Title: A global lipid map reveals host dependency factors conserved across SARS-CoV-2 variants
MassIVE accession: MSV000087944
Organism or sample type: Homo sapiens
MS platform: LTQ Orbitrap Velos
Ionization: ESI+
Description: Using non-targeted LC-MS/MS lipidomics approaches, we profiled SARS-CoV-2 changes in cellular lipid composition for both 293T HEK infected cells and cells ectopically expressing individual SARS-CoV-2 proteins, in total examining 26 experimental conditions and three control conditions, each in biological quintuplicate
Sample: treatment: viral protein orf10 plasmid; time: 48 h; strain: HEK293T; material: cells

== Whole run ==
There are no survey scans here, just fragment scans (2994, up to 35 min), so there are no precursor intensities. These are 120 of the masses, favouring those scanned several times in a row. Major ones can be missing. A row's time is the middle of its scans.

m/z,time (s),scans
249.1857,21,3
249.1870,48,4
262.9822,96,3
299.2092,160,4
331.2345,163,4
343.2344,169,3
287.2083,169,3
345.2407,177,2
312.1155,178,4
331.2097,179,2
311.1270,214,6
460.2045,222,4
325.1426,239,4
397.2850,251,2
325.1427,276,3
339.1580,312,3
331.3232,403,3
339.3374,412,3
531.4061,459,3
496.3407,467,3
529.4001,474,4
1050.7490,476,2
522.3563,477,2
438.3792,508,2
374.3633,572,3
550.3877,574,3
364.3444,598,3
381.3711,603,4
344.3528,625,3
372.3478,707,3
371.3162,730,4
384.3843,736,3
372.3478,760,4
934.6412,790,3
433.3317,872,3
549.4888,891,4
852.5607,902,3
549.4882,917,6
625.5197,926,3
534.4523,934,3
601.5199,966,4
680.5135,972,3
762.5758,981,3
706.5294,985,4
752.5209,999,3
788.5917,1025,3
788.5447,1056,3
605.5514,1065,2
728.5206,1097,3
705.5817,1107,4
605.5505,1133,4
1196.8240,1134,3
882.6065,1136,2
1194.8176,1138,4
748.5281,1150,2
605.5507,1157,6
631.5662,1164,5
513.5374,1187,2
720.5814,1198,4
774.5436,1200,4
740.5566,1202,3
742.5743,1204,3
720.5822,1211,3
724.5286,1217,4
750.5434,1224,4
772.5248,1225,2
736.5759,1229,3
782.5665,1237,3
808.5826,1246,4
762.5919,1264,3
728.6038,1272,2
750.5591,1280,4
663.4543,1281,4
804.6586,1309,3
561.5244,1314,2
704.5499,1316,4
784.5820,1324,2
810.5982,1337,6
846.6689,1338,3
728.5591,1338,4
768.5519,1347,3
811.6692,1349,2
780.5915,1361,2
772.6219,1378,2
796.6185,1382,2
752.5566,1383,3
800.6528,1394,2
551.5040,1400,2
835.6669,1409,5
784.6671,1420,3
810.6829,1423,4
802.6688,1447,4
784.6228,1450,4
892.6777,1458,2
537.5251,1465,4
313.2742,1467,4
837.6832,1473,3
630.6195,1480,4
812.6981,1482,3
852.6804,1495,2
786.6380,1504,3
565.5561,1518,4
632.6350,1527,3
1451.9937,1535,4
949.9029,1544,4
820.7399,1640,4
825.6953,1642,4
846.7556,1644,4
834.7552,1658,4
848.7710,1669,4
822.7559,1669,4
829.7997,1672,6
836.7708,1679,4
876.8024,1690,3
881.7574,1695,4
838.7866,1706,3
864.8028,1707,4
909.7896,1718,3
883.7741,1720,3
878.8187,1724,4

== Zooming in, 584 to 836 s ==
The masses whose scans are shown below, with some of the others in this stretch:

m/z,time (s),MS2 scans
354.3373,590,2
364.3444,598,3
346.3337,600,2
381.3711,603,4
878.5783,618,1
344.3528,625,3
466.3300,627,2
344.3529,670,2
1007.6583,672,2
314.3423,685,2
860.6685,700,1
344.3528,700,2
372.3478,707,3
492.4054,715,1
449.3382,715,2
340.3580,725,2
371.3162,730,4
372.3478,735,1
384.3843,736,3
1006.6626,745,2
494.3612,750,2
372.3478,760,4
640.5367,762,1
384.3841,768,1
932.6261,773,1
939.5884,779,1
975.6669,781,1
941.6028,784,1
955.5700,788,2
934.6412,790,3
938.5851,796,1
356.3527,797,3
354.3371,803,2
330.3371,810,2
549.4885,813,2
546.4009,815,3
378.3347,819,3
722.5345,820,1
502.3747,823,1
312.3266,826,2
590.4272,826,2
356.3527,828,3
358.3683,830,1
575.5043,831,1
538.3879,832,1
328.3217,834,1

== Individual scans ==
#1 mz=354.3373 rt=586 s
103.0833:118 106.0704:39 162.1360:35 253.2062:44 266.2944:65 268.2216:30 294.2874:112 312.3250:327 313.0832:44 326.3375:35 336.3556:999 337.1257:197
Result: Tentative composition C22H44NO2+. Much of the strong signal is not assigned to this ion.

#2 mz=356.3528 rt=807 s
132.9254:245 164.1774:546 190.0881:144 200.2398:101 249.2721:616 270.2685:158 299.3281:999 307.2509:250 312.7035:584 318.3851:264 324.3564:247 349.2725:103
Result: Ion formula C22H46NO2+; adduct and structure open. Much of the strong signal is not assigned to this ion.

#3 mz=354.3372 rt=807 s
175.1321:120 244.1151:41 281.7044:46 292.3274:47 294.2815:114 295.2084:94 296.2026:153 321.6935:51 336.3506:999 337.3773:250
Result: Tentative composition C22H44NO2+. Much of the strong signal is not assigned to this ion.

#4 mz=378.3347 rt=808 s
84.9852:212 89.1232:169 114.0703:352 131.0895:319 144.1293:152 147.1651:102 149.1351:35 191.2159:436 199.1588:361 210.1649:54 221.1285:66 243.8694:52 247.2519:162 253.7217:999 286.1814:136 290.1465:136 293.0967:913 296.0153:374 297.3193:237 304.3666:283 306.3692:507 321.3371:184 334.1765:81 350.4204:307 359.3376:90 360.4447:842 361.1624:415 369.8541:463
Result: Ion formula C22H45NNaO2+; adduct and structure open. Another ion of the same compound would help confirm this. Much of the strong signal is not assigned to this ion.

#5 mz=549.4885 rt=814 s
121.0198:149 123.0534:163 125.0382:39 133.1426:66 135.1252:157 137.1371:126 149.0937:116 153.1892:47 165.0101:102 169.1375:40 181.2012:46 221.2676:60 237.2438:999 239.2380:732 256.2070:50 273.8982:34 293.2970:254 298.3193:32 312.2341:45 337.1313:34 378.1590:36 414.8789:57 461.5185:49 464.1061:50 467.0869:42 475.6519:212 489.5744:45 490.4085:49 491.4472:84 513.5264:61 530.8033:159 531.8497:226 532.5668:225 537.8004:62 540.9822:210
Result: Tentative composition C35H65O4+. Much of the strong signal is not assigned to this ion.

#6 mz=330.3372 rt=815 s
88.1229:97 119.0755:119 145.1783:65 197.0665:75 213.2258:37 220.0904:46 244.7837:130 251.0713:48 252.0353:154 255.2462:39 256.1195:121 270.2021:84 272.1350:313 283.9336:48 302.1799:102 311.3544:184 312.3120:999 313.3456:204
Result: Tentative composition C20H44NO2+. Much of the strong signal is not assigned to this ion.

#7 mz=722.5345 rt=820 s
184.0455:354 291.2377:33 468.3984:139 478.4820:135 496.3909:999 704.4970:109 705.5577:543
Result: Tentative composition C38H77NO9P+. A better scan would help confirm this.

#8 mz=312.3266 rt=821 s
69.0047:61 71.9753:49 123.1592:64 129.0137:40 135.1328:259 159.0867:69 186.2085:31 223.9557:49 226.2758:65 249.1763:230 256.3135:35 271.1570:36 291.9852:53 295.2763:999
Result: Tentative composition C20H42NO+. A better scan would help confirm this. Much of the strong signal is not assigned to this ion.

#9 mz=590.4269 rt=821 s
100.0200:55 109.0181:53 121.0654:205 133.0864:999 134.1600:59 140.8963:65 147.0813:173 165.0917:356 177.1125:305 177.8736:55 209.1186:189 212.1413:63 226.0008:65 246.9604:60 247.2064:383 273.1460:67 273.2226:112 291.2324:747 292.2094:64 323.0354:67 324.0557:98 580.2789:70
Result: [M+NH4]+ of C31H56O9; a weak lead is CCCCCCCCCc1ccc(OCCOCCOCCOCCOCCOCCOCCOCCO)cc1 or something close to it. Confidence 0.52.
Peaks: 291.2324 C19H31O2+; 273.2226 C19H29O+; 247.2064 C17H27O+; 165.0917 C10H13O2+; 147.0813 C10H11O+; 121.0654 C8H9O+
Ranked candidates for C31H56O9 [M+NH4]+: CCCCCCCCCc1ccc(OCCOCCOCCOCCOCCOCCOCCOCCO)cc1 (33%); CCC(C)CCC(CC)c1ccc(OCCOCCOCCOCCOCCOCCOCCOCCO)cc1 (4%); CCCCCCC(C)(C)c1ccc(OCCOCCOCCOCCOCCOCCOCCOCCO)cc1 (4%); CCCCC(CCCC)c1ccc(OCCOCCOCCOCCOCCOCCOCCOCCO)cc1 (3%); not listed (56%)

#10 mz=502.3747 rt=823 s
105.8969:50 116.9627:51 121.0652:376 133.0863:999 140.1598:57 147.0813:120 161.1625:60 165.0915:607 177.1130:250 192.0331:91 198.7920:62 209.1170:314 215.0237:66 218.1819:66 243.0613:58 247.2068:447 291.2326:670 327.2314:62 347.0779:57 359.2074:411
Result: [M+NH4]+ of C27H48O7; a weak lead is CCCCCCCCCc1ccc(OCCOCCOCCOCCOCCOCCO)cc1 or something close to it. Confidence 0.51. Class: Benzene and substituted derivatives.
Peaks: 359.2074 C18H31O7+; 247.2068 C17H27O+; 209.1170 C12H17O3+; 165.0915 C10H13O2+; 147.0813 C10H11O+; 121.0652 C8H9O+
Ranked candidates for C27H48O7 [M+NH4]+: CCCCCCCCCc1ccc(OCCOCCOCCOCCOCCOCCO)cc1 (37%); CCCCCCC(C)(C)c1ccc(OCCOCCOCCOCCOCCOCCO)cc1 (29%); CCC(C)CCC(CC)c1ccc(OCCOCCOCCOCCOCCOCCO)cc1 (4%); not listed (30%)

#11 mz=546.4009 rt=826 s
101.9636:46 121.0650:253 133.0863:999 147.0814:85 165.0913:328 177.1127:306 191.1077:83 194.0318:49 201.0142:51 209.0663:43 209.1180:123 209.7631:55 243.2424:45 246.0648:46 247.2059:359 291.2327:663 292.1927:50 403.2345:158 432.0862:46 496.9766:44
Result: [M+NH4]+ of C29H52O8; a weak lead is CCCCCCCCCc1ccc(OCCOCCOCCOCCOCCOCCOCCO)cc1 or something close to it. Confidence 0.51.
Peaks: 403.2345 C20H35O8+; 291.2327 C19H31O2+; 247.2059 C17H27O+; 209.1180 C12H17O3+; 209.0663 C7H13O7+; 191.1077 C12H15O2+; 165.0913 C10H13O2+; 147.0814 C10H11O+; 121.0650 C8H9O+
Ranked candidates for C29H52O8 [M+NH4]+: CCCCCCCCCc1ccc(OCCOCCOCCOCCOCCOCCOCCO)cc1 (21%); CCCCCCC(C)(C)c1ccc(OCCOCCOCCOCCOCCOCCOCCO)cc1 (17%); not listed (62%)

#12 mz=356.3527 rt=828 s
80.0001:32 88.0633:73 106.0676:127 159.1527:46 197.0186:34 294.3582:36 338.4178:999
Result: Ion formula C22H46NO2+; adduct and structure open. Much of the strong signal is not assigned to this ion.

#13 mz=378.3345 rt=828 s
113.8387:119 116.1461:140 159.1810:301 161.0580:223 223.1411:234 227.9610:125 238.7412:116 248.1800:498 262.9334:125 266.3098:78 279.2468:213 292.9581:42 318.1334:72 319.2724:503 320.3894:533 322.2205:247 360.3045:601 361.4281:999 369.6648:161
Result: Ion formula C22H45NNaO2+; adduct and structure open. Another ion of the same compound would help confirm this. Much of the strong signal is not assigned to this ion.

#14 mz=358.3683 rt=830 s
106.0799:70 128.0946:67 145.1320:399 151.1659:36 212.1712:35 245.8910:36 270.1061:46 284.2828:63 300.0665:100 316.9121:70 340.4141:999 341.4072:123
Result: Tentative composition C22H48NO2+. Much of the strong signal is not assigned to this ion.

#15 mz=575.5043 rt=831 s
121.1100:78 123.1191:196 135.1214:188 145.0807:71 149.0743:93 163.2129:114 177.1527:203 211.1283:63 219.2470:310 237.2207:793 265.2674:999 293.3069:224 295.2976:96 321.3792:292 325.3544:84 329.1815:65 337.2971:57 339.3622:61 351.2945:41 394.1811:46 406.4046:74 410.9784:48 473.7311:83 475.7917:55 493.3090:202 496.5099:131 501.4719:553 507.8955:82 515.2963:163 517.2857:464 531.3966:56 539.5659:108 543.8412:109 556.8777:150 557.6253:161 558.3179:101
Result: Tentative composition C37H67O4+. Much of the strong signal is not assigned to this ion.

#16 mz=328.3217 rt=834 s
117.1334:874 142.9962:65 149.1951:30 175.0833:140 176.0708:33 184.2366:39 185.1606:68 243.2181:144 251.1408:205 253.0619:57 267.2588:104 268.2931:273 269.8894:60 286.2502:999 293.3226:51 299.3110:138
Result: Tentative composition C20H42NO2+. Much of the strong signal is not assigned to this ion.

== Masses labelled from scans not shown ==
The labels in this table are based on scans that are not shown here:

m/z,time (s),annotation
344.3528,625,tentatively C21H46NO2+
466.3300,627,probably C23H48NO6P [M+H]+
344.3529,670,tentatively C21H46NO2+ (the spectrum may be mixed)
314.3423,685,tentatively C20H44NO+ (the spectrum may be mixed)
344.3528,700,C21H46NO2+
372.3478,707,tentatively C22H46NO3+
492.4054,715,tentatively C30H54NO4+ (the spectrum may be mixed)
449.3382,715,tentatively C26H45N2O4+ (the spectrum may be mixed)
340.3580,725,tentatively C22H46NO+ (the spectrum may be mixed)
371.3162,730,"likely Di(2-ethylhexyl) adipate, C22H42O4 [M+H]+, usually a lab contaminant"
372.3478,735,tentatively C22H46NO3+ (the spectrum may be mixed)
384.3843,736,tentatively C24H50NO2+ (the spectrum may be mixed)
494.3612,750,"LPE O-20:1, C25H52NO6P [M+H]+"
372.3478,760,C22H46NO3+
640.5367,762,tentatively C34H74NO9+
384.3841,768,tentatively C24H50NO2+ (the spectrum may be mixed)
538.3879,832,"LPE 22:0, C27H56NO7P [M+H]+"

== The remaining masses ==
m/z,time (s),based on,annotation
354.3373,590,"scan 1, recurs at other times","tentatively C22H44NO2+ (the spectrum may be mixed) (perhaps background, or a peak's tail)"
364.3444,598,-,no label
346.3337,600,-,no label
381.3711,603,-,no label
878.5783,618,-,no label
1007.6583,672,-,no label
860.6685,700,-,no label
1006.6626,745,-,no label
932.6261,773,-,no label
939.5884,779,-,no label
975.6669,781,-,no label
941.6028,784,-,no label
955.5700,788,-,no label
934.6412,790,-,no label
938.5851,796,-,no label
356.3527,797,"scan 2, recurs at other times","probably C22H46NO2+ (the spectrum may be mixed) (perhaps background, or a peak's tail)"
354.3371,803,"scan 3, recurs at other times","tentatively C22H44NO2+ (the spectrum may be mixed) (perhaps background, or a peak's tail)"
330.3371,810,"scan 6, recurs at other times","tentatively C20H44NO2+ (the spectrum may be mixed) (perhaps background, or a peak's tail)"
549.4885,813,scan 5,tentatively C35H65O4+ (the spectrum may be mixed)
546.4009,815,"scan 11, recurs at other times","tentatively CCCCCCCCCc1ccc(OCCOCCOCCOCCOCCOCCOCCO)cc1 or an isomer, C29H52O8 [M+NH4]+, usually a lab contaminant (perhaps background, or a peak's tail)"
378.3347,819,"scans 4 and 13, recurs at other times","probably C22H45NNaO2+ (the spectrum may be mixed) (perhaps background, or a peak's tail)"
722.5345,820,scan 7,tentatively C38H77NO9P+
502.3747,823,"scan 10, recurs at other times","tentatively CCCCCCCCCc1ccc(OCCOCCOCCOCCOCCOCCO)cc1 or an isomer, C27H48O7 [M+NH4]+, usually a lab contaminant (perhaps background, or a peak's tail)"
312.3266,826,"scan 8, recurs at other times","tentatively C20H42NO+ (the spectrum may be mixed) (perhaps background, or a peak's tail)"
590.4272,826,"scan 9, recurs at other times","tentatively CCCCCCCCCc1ccc(OCCOCCOCCOCCOCCOCCOCCOCCO)cc1 or an isomer, C31H56O9 [M+NH4]+, usually a lab contaminant (perhaps background, or a peak's tail)"
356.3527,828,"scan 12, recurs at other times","probably C22H46NO2+ (the spectrum may be mixed) (perhaps background, or a peak's tail)"
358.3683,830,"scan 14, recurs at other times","tentatively C22H48NO2+ (the spectrum may be mixed) (perhaps background, or a peak's tail)"
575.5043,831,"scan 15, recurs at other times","tentatively C37H67O4+ (the spectrum may be mixed) (perhaps background, or a peak's tail)"
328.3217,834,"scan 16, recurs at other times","tentatively C20H42NO2+ (the spectrum may be mixed) (perhaps background, or a peak's tail)"